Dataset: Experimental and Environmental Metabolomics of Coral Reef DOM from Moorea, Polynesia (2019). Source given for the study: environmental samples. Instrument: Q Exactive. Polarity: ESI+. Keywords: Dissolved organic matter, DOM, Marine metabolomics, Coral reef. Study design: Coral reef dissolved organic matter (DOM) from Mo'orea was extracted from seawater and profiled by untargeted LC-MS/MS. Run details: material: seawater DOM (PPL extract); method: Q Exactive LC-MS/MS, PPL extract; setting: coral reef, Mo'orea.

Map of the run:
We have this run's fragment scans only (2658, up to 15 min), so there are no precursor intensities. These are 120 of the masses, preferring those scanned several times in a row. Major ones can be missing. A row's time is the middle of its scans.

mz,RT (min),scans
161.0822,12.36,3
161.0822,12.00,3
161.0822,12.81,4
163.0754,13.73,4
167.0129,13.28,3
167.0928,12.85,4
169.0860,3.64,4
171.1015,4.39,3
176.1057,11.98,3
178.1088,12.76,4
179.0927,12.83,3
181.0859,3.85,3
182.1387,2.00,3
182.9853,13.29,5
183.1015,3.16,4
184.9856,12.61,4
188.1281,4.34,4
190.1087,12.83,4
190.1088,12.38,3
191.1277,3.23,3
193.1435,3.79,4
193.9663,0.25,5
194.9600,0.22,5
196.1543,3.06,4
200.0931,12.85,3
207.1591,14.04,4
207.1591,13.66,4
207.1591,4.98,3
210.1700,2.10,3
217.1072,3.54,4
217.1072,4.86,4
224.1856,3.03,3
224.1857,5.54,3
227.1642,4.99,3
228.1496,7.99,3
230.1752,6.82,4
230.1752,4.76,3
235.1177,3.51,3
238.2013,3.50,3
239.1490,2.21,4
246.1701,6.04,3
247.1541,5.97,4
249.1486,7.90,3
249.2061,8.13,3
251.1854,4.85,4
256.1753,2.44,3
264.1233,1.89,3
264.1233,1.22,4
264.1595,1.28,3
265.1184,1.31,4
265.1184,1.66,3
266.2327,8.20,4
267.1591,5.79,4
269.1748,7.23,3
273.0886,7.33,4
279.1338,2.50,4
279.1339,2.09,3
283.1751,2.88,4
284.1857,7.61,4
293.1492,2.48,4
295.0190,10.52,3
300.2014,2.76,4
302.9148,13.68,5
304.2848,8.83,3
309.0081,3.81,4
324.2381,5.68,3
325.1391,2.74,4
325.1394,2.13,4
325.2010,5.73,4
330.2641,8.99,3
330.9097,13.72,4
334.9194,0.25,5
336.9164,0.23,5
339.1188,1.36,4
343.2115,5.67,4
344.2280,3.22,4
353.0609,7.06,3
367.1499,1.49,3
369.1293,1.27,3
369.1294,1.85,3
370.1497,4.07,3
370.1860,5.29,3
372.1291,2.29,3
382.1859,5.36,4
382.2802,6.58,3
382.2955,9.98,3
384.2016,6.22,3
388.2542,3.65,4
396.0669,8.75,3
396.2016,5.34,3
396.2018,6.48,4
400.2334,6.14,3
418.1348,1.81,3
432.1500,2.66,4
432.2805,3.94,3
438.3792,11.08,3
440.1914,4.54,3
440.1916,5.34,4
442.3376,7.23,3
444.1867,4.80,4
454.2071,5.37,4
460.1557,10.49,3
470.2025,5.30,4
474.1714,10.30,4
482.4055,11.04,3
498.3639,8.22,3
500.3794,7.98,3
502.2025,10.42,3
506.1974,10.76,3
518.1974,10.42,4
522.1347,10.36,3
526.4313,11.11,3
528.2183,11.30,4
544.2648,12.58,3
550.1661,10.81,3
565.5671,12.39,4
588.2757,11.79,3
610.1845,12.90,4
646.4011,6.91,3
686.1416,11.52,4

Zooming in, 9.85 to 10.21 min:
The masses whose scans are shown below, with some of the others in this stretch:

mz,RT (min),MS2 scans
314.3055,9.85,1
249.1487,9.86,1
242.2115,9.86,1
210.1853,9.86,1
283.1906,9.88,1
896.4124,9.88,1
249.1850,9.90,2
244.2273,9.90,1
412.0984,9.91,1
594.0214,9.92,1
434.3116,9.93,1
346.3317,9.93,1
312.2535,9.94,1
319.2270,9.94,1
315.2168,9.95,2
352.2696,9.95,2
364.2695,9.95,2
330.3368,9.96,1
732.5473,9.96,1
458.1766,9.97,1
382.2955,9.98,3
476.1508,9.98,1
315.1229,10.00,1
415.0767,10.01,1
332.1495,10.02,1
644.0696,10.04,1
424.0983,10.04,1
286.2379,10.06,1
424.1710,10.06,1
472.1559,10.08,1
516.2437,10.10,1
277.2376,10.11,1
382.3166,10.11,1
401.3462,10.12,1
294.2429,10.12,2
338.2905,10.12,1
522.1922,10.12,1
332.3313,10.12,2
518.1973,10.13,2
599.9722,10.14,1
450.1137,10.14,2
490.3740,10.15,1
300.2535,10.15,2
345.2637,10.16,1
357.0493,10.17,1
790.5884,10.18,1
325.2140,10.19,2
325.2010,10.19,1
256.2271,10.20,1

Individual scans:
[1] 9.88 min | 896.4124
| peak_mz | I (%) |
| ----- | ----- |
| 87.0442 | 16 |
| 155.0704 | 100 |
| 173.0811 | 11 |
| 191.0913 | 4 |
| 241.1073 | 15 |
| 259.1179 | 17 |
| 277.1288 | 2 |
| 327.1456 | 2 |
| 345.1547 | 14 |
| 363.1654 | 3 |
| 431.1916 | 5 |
Likely CC(O)CC(=O)OC(C)CC(=O)OC(C)CC(=O)OC(C)CC(=O)OC(C)CC(=O)OC(C)CC(=O)OC(C)CC(=O)OC(C)CC(=O)OC(C)CC(=O)OC(C)CC(=O)O (C40H62O21, [M+NH4]+). Likely class: Carboxylic acids and derivatives.
Ranked candidates for C40H62O21 [M+NH4]+:
- CC(O)CC(=O)OC(C)CC(=O)OC(C)CC(=O)OC(C)CC(=O)OC(C)CC(=O)OC(C)CC(=O)OC(C)CC(=O)OC(C)CC(=O)OC(C)CC(=O)OC(C)CC(=O)O: 0.71
- other: 0.29
Peak formulas, by exact mass:
- 87.0442 C4H7O2+
- 155.0704 C8H11O3+
- 173.0811 C8H13O4+
- 241.1073 C12H17O5+
- 259.1179 C12H19O6+
- 345.1547 C16H25O8+
- 431.1916 C20H31O10+

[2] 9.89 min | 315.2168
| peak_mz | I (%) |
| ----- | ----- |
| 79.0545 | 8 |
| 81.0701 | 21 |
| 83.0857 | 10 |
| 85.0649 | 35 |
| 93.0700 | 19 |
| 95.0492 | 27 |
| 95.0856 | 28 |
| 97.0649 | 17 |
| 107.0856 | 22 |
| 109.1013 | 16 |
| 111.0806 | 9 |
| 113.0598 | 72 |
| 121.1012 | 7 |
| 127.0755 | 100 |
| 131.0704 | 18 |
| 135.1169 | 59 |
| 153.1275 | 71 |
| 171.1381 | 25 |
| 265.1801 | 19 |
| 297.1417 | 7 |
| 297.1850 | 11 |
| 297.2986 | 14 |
Ion C17H31O5+, likely [M+H]+ of C17H30O5; structure open.
Peak formulas, by exact mass:
- 79.0545 C6H7+
- 81.0701 C6H9+
- 83.0857 C6H11+
- 85.0649 C5H9O+
- 93.0700 C7H9+
- 95.0492 C6H7O+
- 95.0856 C7H11+
- 97.0649 C6H9O+
- 107.0856 C8H11+
- 109.1013 C8H13+
- 111.0806 C7H11O+
- 113.0598 C6H9O2+
- 121.1012 C9H13+ loss of C8H18O5
- 127.0755 C7H11O2+ loss of C10H20O3
- 131.0704 C6H11O3+ loss of C11H20O2
- 135.1169 C10H15+ loss of C7H16O5
- 153.1275 C10H17O+ loss of C7H14O4
- 171.1381 C10H19O2+ loss of C7H12O3
- 265.1801 C16H25O3+

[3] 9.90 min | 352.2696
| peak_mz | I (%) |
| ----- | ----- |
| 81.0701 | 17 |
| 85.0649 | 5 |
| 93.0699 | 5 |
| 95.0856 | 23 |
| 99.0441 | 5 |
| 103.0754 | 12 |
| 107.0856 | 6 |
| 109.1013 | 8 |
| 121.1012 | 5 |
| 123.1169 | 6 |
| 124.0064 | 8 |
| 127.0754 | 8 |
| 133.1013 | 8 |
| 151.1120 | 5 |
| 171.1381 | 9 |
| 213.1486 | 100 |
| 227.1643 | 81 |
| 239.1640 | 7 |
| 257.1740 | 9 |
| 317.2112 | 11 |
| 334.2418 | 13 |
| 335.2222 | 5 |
Best ion formula, uncertain: C17H38NO6+. This ion alone may not settle the call.

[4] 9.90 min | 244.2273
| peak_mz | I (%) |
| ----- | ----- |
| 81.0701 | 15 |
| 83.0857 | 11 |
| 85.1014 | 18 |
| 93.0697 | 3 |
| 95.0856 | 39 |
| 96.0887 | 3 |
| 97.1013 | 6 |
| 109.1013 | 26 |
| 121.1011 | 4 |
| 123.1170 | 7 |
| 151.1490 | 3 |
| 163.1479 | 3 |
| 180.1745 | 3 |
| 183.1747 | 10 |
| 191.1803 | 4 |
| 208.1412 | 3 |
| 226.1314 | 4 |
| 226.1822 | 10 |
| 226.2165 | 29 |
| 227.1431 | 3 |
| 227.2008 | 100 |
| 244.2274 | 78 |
[M+H]+ of C14H29NO2; probably N-lauroylethanolamine, CCCCCCCCCCCC(=O)NCCO or a near isomer. Likely class: Organonitrogen compounds.
Peak formulas, by exact mass:
- 81.0701 C6H9+
- 83.0857 C6H11+ loss of C8H19NO2
- 85.1014 C6H13+ loss of C8H17NO2
- 95.0856 C7H11+
- 97.1013 C7H13+ loss of C7H17NO2
- 109.1013 C8H13+
- 123.1170 C9H15+
- 183.1747 C12H23O+ loss of C2H7NO
- 191.1803 C14H23+ loss of 2 H2O + NH3
- 226.2165 C14H28NO+ loss of H2O
- 227.2008 C14H27O2+ loss of NH3
- 244.2274 precursor

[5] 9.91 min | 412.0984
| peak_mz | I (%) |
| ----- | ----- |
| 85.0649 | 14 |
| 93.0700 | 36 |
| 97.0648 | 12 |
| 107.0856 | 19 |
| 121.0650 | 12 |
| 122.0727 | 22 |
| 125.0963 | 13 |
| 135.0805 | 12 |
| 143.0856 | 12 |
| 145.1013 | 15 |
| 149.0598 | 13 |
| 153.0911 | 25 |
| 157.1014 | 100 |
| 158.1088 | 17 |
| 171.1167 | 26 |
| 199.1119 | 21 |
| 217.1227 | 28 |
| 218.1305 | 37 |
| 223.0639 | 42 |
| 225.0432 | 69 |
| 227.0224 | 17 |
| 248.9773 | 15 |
By mass alone: 171.1167 C13H15+, 157.1014 C12H13+, 153.0911 C9H13O2+, 145.1013 C11H13+, 143.0856 C11H11+, 135.0805 C9H11O+, 125.0963 C8H13O+, 121.0650 C8H9O+, 107.0856 C8H11+, 97.0648 C6H9O+, 93.0700 C7H9+, 85.0649 C5H9O+.

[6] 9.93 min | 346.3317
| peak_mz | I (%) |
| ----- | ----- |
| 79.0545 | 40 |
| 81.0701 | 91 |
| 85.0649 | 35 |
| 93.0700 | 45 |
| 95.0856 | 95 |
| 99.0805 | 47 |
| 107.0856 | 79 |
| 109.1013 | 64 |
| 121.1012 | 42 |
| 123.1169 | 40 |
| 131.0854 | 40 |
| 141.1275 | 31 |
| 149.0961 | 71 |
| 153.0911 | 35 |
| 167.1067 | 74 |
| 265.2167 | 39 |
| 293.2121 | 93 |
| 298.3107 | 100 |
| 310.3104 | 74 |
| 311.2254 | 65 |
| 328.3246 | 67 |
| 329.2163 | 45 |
Losses from the precursor: 2 H2O to 310.3104. By mass alone: 141.1275 C9H17O+, 131.0854 C10H11+, 123.1169 C9H15+, 121.1012 C9H13+, 109.1013 C8H13+, 107.0856 C8H11+, 99.0805 C6H11O+, 95.0856 C7H11+, 93.0700 C7H9+, 85.0649 C5H9O+, 81.0701 C6H9+, 79.0545 C6H7+.

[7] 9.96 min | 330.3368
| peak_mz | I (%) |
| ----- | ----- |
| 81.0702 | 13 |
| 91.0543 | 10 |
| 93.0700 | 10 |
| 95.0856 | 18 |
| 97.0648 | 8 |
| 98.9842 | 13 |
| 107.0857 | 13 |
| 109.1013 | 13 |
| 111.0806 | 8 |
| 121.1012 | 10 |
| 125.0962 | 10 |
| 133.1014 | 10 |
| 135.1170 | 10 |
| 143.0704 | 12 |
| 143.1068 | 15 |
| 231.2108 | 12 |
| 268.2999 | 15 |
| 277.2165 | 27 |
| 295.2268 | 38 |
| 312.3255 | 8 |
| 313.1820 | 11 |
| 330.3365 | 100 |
Best ion formula, uncertain: C20H44NO2+.

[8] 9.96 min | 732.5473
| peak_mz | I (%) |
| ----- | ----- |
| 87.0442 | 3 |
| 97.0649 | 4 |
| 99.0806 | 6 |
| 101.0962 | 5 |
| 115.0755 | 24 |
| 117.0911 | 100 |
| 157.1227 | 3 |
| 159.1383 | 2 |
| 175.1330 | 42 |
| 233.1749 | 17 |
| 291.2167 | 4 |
Likely PPG (12), CC(O)COC(C)COC(C)COC(C)COC(C)COC(C)COC(C)COC(C)COC(C)COC(C)COC(C)COC(C)CO (C36H74O13, [M+NH4]+).
Ranked candidates for C36H74O13 [M+NH4]+:
- PPG (12), CC(O)COC(C)COC(C)COC(C)COC(C)COC(C)COC(C)COC(C)COC(C)COC(C)COC(C)COC(C)CO: 0.89
- other: 0.11
Peak formulas, by exact mass:
- 97.0649 C6H9O+
- 99.0806 C6H11O+
- 101.0962 C6H13O+
- 115.0755 C6H11O2+
- 117.0911 C6H13O2+
- 175.1330 C9H19O3+
- 233.1749 C12H25O4+

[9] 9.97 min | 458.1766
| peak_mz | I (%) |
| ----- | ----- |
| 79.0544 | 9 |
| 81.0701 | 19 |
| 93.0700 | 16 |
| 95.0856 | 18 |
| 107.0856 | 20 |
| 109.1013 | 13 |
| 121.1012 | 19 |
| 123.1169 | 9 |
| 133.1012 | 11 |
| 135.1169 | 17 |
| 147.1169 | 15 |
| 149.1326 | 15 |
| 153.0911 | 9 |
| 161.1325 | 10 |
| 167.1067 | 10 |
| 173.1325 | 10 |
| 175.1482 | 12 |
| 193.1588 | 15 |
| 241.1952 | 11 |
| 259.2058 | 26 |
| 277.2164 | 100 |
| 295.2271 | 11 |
By mass alone: 173.1325 C13H17+, 167.1067 C10H15O2+, 161.1325 C12H17+, 153.0911 C9H13O2+, 149.1326 C11H17+, 147.1169 C11H15+, 135.1169 C10H15+, 133.1012 C10H13+, 123.1169 C9H15+, 121.1012 C9H13+, 109.1013 C8H13+, 107.0856 C8H11+, 95.0856 C7H11+, 93.0700 C7H9+, 81.0701 C6H9+, 79.0544 C6H7+.

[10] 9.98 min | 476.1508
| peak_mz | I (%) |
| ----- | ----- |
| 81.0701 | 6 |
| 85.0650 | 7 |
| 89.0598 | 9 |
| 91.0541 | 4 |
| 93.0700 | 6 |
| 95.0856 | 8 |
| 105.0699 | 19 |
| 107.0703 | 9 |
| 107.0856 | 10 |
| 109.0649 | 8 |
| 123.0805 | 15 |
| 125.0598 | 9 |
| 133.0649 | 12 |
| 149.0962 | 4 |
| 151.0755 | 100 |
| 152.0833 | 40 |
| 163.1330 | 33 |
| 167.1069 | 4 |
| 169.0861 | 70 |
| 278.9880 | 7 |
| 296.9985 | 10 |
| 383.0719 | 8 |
By mass alone: 169.0861 C9H13O3+, 163.1330 C8H19O3+, 151.0755 C9H11O2+, 125.0598 C7H9O2+, 123.0805 C8H11O+, 109.0649 C7H9O+, 107.0856 C8H11+, 107.0703 C4H11O3+, 105.0699 C8H9+, 95.0856 C7H11+, 93.0700 C7H9+, 89.0598 C4H9O2+, 85.0650 C5H9O+, 81.0701 C6H9+. Formula candidates: C18H26N3O12+ 0.33.

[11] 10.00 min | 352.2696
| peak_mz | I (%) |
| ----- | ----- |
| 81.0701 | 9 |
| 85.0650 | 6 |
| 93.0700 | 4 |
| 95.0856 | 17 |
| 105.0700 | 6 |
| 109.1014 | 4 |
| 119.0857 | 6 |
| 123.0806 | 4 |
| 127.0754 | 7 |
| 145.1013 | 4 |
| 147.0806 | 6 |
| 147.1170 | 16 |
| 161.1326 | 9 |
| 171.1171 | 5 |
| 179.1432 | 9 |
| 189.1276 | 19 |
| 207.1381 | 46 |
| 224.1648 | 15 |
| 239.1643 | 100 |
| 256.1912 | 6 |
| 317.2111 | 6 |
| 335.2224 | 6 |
Best ion formula, uncertain: C17H38NO6+. This ion alone may not settle the call.
Peak formulas, by exact mass:
- 81.0701 C6H9+
- 85.0650 C5H9O+
- 93.0700 C7H9+
- 95.0856 C7H11+
- 105.0700 C8H9+
- 109.1014 C8H13+
- 119.0857 C9H11+
- 123.0806 C8H11O+
- 127.0754 C7H11O2+
- 145.1013 C11H13+
- 147.0806 C10H11O+
- 147.1170 C11H15+
- 161.1326 C12H17+
- 171.1171 C13H15+
- 179.1432 C12H19O+
- 189.1276 C13H17O+
- 239.1643 C14H23O3+
- 256.1912 C14H26NO3+

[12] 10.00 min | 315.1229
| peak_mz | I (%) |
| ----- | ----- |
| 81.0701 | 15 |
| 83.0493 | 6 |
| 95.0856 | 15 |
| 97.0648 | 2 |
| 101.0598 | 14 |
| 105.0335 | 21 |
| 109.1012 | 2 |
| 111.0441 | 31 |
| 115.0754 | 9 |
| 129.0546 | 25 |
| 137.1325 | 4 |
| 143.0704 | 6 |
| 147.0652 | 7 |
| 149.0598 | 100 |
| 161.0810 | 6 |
Ion C18H19O5+, likely [M+H]+ of C18H18O5; structure open.
Ranked candidates for C18H18O5 [M+H]+:
- Diethylene glycol dibenzoate, O=C(OCCOCCOC(=O)c1ccccc1)c1ccccc1: 0.13
- other: 0.87
Peak formulas, by exact mass:
- 81.0701 C6H9+
- 83.0493 C5H7O+
- 95.0856 C7H11+
- 101.0598 C5H9O2+
- 105.0335 C7H5O+
- 111.0441 C6H7O2+
- 115.0754 C6H11O2+
- 129.0546 C6H9O3+ loss of C12H10O2
- 143.0704 C7H11O3+ loss of C11H8O2
- 147.0652 C6H11O4+ loss of C12H8O
- 149.0598 C9H9O2+ loss of C9H10O3
- 161.0810 C7H13O4+ loss of C11H6O

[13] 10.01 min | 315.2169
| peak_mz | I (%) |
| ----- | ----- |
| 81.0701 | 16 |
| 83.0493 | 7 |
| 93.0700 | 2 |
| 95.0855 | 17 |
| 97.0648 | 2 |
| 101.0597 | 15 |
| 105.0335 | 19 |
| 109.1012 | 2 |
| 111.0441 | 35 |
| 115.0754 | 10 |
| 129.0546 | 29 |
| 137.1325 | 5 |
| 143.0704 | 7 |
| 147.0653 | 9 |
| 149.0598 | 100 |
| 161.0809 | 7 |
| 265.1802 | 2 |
Ion C17H31O5+, likely [M+H]+ of C17H30O5; structure open.
Peak formulas, by exact mass:
- 81.0701 C6H9+
- 83.0493 C5H7O+
- 95.0855 C7H11+
- 101.0597 C5H9O2+
- 105.0335 C7H5O+
- 111.0441 C6H7O2+
- 115.0754 C6H11O2+
- 129.0546 C6H9O3+ loss of C11H22O2
- 137.1325 C10H17+ loss of C7H14O5
- 143.0704 C7H11O3+ loss of C10H20O2
- 147.0653 C6H11O4+ loss of C11H20O
- 149.0598 C9H9O2+
- 161.0809 C7H13O4+ loss of C10H18O

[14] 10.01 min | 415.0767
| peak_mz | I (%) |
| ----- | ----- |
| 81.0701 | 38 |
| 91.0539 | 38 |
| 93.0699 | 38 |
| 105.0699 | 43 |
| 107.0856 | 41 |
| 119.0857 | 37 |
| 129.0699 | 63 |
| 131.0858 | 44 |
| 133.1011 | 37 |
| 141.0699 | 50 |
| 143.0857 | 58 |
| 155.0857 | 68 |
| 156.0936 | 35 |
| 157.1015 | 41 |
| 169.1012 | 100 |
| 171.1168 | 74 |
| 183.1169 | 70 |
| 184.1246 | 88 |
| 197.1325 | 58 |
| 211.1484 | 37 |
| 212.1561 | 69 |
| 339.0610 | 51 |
Formula candidates: C19H20BrN4O2+ 0.81. The first would be C19H19BrN4O2 as [M+H]+. Under C19H20BrN4O2+: assigned product ions: 211.1484 C16H19+, 197.1325 C15H17+, 183.1169 C14H15+, 171.1168 C13H15+, 169.1012 C13H13+, 157.1015 C12H13+, 155.0857 C12H11+, 143.0857 C11H11+, 141.0699 C11H9+, 133.1011 C10H13+, 131.0858 C10H11+, 129.0699 C10H9+, 119.0857 C9H11+, 107.0856 C8H11+, 105.0699 C8H9+, 93.0699 C7H9+, 91.0539 C7H7+, 81.0701 C6H9+.

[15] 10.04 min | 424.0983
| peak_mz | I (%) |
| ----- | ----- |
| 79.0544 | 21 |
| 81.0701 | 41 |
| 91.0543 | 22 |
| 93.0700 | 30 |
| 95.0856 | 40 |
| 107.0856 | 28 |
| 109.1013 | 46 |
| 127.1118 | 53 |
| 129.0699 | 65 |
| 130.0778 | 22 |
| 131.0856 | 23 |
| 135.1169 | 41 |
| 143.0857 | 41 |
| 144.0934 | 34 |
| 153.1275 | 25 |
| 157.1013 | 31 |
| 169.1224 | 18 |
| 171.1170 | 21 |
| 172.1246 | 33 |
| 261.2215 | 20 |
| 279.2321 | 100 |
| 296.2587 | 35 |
By mass alone: 171.1170 C13H15+, 169.1224 C10H17O2+, 157.1013 C12H13+, 153.1275 C10H17O+, 143.0857 C11H11+, 135.1169 C10H15+, 131.0856 C10H11+, 129.0699 C10H9+, 127.1118 C8H15O+, 109.1013 C8H13+, 107.0856 C8H11+, 95.0856 C7H11+, 93.0700 C7H9+, 91.0543 C7H7+, 81.0701 C6H9+, 79.0544 C6H7+. Often a marker: 91.0543 (benzyl or tropylium); isomers are possible.

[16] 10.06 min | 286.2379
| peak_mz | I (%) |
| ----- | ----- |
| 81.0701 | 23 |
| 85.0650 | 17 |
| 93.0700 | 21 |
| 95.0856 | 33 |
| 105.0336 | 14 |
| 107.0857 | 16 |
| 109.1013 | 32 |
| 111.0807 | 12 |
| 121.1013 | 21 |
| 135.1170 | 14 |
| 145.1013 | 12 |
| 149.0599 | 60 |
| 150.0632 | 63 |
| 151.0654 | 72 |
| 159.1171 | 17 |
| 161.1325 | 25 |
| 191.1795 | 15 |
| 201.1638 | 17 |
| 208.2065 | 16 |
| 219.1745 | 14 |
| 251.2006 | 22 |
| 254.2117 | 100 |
Best ion formula, uncertain: C16H32NO3+.
Peak formulas, by exact mass:
- 81.0701 C6H9+
- 85.0650 C5H9O+
- 93.0700 C7H9+
- 95.0856 C7H11+ loss of C9H21NO3
- 105.0336 C7H5O+
- 107.0857 C8H11+
- 109.1013 C8H13+ loss of C8H19NO3
- 111.0807 C7H11O+ loss of C9H21NO2
- 121.1013 C9H13+
- 135.1170 C10H15+
- 145.1013 C11H13+
- 191.1795 C14H23+
- 201.1638 C15H21+
- 208.2065 C14H26N+ loss of C2H6O3
- 219.1745 C15H23O+
- 251.2006 C16H27O2+ loss of H2O + NH3
- 254.2117 C15H28NO2+ loss of CH4O

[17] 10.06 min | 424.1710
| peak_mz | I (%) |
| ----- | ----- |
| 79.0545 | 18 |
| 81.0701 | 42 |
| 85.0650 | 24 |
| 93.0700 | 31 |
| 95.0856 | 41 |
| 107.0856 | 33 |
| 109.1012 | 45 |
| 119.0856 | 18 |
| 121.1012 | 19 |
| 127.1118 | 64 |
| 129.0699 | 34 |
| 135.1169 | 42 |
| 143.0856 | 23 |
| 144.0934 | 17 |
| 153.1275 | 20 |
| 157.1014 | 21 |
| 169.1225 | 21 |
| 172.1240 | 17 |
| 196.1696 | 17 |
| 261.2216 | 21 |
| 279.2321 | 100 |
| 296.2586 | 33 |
By mass alone: 169.1225 C10H17O2+, 157.1014 C12H13+, 153.1275 C10H17O+, 143.0856 C11H11+, 135.1169 C10H15+, 129.0699 C10H9+, 127.1118 C8H15O+, 121.1012 C9H13+, 119.0856 C9H11+, 109.1012 C8H13+, 107.0856 C8H11+, 95.0856 C7H11+, 93.0700 C7H9+, 85.0650 C5H9O+, 81.0701 C6H9+, 79.0545 C6H7+.

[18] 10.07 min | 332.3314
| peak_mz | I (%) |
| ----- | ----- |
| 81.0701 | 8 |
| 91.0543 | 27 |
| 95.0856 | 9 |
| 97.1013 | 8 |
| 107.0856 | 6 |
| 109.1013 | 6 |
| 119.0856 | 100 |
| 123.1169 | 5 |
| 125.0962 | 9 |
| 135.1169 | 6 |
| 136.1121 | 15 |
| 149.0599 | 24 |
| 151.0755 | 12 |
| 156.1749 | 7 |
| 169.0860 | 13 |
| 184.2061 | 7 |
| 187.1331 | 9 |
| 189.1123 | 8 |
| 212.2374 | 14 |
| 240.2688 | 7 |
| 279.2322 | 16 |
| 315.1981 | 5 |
By mass alone: 156.1749 C10H22N+, 136.1121 C9H14N+, 135.1169 C10H15+, 125.0962 C8H13O+, 123.1169 C9H15+, 119.0856 C9H11+, 109.1013 C8H13+, 107.0856 C8H11+, 97.1013 C7H13+, 95.0856 C7H11+, 91.0543 C7H7+, 81.0701 C6H9+. Often a marker: 91.0543 (benzyl or tropylium); isomers are possible. Formula candidates: C23H42N+ 0.23.

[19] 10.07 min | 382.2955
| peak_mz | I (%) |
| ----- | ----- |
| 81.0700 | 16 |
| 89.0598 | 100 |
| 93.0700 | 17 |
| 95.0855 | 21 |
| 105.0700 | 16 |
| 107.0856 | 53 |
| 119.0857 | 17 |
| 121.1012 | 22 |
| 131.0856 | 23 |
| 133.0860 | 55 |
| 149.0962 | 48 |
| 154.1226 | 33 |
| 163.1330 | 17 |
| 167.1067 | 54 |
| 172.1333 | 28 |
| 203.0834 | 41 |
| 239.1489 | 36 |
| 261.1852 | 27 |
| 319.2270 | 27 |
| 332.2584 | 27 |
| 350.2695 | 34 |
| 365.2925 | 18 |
Best ion formula, uncertain: C22H40NO4+.
Peak formulas, by exact mass:
- 81.0700 C6H9+
- 93.0700 C7H9+
- 95.0855 C7H11+
- 105.0700 C8H9+
- 107.0856 C8H11+
- 119.0857 C9H11+
- 121.1012 C9H13+
- 131.0856 C10H11+
- 149.0962 C10H13O+
- 154.1226 C9H16NO+
- 163.1330 C8H19O3+
- 167.1067 C10H15O2+
- 172.1333 C9H18NO2+
- 319.2270 C20H31O3+
- 332.2584 C21H34NO2+
- 350.2695 C21H36NO3+ loss of CH4O
- 365.2925 C22H39NO3+•

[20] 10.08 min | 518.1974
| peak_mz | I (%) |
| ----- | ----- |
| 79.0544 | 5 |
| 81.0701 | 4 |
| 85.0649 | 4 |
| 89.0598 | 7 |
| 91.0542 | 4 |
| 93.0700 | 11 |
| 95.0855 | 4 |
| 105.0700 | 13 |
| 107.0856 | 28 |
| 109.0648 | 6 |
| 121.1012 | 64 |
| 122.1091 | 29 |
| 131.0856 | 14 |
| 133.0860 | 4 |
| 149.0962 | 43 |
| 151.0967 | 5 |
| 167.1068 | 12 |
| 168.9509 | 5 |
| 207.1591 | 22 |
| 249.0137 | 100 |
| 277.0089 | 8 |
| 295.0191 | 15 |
By mass alone: 167.1068 C10H15O2+, 149.0962 C10H13O+, 131.0856 C10H11+, 121.1012 C9H13+, 109.0648 C7H9O+, 107.0856 C8H11+, 105.0700 C8H9+, 93.0700 C7H9+, 89.0598 C4H9O2+, 79.0544 C6H7+. Formula candidates: C23H37NO8PS+ 0.09.

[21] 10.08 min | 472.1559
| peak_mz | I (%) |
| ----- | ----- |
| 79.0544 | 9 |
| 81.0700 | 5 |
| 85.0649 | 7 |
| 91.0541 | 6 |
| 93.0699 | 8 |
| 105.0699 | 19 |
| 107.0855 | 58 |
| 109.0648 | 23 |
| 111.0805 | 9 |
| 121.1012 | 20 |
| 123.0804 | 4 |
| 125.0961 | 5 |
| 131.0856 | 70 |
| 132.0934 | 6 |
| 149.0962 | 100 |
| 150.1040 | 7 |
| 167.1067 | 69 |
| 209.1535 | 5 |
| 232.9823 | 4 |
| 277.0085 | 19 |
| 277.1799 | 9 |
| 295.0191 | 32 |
By mass alone: 167.1067 C10H15O2+, 149.0962 C10H13O+, 131.0856 C10H11+, 121.1012 C9H13+, 111.0805 C7H11O+, 109.0648 C7H9O+, 107.0855 C8H11+, 105.0699 C8H9+, 93.0699 C7H9+, 91.0541 C7H7+, 85.0649 C5H9O+, 79.0544 C6H7+. Formula candidates: C19H26N3O11+ 0.24.

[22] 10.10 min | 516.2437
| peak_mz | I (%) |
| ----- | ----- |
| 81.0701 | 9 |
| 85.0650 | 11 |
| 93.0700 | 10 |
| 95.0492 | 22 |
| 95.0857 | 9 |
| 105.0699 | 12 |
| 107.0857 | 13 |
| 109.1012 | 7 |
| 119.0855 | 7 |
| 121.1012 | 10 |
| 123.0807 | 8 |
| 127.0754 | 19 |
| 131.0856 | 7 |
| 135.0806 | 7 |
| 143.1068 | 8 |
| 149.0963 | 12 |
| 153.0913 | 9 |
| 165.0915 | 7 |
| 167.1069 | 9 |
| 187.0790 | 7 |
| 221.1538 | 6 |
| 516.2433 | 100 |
Best ion formula, uncertain: C24H38NO11+. This ion alone may not settle the call.
Peak formulas, by exact mass:
- 81.0701 C6H9+
- 85.0650 C5H9O+
- 93.0700 C7H9+
- 95.0492 C6H7O+
- 95.0857 C7H11+
- 105.0699 C8H9+
- 107.0857 C8H11+
- 109.1012 C8H13+
- 119.0855 C9H11+
- 121.1012 C9H13+
- 123.0807 C8H11O+
- 127.0754 C7H11O2+
- 131.0856 C10H11+
- 135.0806 C9H11O+
- 143.1068 C8H15O2+
- 149.0963 C10H13O+
- 153.0913 C9H13O2+
- 165.0915 C10H13O2+
- 167.1069 C10H15O2+
- 221.1538 C14H21O2+
- 516.2433 precursor

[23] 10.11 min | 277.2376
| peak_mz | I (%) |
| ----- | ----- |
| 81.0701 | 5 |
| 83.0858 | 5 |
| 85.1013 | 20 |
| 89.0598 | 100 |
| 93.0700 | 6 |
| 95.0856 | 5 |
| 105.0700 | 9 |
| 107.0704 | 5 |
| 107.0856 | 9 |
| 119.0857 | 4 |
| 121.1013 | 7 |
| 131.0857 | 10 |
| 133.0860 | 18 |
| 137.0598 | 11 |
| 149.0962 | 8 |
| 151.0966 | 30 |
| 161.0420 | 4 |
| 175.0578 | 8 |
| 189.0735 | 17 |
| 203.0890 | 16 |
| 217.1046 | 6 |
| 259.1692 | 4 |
[M+H]+ of C15H32O4; best candidate, uncertain: 2-[2-(2-nonoxyethoxy)ethoxy]ethanol, CCCCCCCCCOCCOCCOCCO.
Ranked candidates for C15H32O4 [M+H]+:
- 2-[2-(2-nonoxyethoxy)ethoxy]ethanol, CCCCCCCCCOCCOCCOCCO: 0.62
- other: 0.38
Peak formulas, by exact mass:
- 81.0701 C6H9+
- 83.0858 C6H11+
- 85.1013 C6H13+ loss of C9H20O4
- 93.0700 C7H9+
- 95.0856 C7H11+
- 105.0700 C8H9+
- 107.0704 C4H11O3+ loss of C11H22O
- 107.0856 C8H11+
- 119.0857 C9H11+
- 121.1013 C9H13+
- 151.0966 C6H15O4+ loss of C9H18

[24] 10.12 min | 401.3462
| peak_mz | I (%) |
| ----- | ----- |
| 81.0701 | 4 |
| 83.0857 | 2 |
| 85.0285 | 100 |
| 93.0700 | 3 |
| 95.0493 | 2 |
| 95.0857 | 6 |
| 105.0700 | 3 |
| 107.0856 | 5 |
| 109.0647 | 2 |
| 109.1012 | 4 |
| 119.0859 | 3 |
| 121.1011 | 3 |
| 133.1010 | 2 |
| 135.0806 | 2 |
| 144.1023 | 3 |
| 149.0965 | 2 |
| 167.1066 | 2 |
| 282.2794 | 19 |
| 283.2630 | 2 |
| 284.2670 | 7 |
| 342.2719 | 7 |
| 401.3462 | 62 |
Best ion formula, uncertain: C23H46NO4+. What was isolated is the M+1 isotope of that ion.

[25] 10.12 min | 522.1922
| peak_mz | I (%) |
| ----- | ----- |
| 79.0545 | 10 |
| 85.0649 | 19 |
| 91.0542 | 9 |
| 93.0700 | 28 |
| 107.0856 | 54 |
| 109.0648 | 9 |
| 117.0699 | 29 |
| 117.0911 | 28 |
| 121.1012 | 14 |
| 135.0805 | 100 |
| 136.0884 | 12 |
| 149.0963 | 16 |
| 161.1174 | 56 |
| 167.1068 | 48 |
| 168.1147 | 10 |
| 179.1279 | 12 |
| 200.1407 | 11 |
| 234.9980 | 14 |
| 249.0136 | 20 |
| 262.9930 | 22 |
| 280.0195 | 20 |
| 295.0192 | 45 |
By mass alone: 167.1068 C10H15O2+, 161.1174 C8H17O3+, 149.0963 C10H13O+, 135.0805 C9H11O+, 121.1012 C9H13+, 117.0911 C6H13O2+, 117.0699 C9H9+, 109.0648 C7H9O+, 107.0856 C8H11+, 93.0700 C7H9+, 91.0542 C7H7+, 85.0649 C5H9O+, 79.0545 C6H7+.

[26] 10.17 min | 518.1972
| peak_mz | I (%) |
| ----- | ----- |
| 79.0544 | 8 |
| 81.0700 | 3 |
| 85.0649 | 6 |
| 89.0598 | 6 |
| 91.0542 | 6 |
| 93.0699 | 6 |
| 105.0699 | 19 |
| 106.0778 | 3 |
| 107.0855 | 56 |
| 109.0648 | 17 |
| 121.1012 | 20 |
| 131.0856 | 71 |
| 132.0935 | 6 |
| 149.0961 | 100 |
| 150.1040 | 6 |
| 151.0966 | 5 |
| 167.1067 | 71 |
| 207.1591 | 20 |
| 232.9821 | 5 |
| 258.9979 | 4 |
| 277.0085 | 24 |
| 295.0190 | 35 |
By mass alone: 167.1067 C10H15O2+, 149.0961 C10H13O+, 131.0856 C10H11+, 121.1012 C9H13+, 109.0648 C7H9O+, 107.0855 C8H11+, 105.0699 C8H9+, 93.0699 C7H9+, 91.0542 C7H7+, 89.0598 C4H9O2+, 85.0649 C5H9O+, 79.0544 C6H7+.

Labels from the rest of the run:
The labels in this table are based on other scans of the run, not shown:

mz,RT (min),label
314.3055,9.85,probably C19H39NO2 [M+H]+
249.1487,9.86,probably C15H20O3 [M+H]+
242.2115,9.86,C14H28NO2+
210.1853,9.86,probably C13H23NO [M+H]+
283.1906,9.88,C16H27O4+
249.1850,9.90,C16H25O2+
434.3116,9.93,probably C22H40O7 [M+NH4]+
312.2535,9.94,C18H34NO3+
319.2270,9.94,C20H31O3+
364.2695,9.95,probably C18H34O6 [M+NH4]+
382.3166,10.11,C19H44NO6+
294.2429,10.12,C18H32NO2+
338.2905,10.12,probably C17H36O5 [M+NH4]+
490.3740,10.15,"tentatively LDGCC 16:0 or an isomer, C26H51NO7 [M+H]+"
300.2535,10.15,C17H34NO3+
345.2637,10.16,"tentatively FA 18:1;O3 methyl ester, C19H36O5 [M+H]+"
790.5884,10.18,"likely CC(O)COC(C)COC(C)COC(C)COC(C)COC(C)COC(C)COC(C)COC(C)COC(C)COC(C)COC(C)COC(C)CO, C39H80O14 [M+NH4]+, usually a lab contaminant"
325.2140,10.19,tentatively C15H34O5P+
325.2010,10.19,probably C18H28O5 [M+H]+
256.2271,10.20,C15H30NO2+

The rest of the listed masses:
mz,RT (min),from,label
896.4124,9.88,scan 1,"likely CC(O)CC(=O)OC(C)CC(=O)OC(C)CC(=O)OC(C)CC(=O)OC(C)CC(=O)OC(C)CC(=O)OC(C)CC(=O)OC(C)CC(=O)OC(C)CC(=O)OC(C)CC(=O)O, C40H62O21 [M+NH4]+"
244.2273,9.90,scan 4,"likely N-lauroylethanolamine or an isomer, C14H29NO2 [M+H]+"
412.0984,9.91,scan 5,not assigned
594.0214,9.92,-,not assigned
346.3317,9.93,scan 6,not assigned
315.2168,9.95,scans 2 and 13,probably C17H30O5 [M+H]+
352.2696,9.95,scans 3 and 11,tentatively C17H38NO6+
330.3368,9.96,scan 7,tentatively C20H44NO2+
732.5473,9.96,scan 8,"likely PPG (12), C36H74O13 [M+NH4]+, usually a lab contaminant"
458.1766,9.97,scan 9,not assigned
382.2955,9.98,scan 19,tentatively C22H40NO4+
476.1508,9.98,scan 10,not assigned
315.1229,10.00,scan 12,probably C18H18O5 [M+H]+
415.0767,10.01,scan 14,not assigned
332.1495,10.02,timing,probably [M+NH4]+ of the molecule that gives 315.1229 (C18H18O5)
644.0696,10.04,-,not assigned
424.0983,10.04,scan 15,not assigned
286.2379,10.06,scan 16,tentatively C16H32NO3+
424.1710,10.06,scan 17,not assigned
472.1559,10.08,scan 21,not assigned
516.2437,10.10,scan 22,tentatively C24H38NO11+
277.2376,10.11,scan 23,"tentatively 2-[2-(2-nonoxyethoxy)ethoxy]ethanol, C15H32O4 [M+H]+, usually a lab contaminant"
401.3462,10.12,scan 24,perhaps an isotope peak of C23H46NO4+
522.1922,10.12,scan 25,not assigned
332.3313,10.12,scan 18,not assigned
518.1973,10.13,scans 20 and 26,not assigned
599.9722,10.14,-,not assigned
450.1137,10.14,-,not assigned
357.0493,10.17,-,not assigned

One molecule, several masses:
- At 10.00 min, 2 masses probably come from one molecule, C18H18O5: 315.1229 [M+H]+ and 332.1495 [M+NH4]+.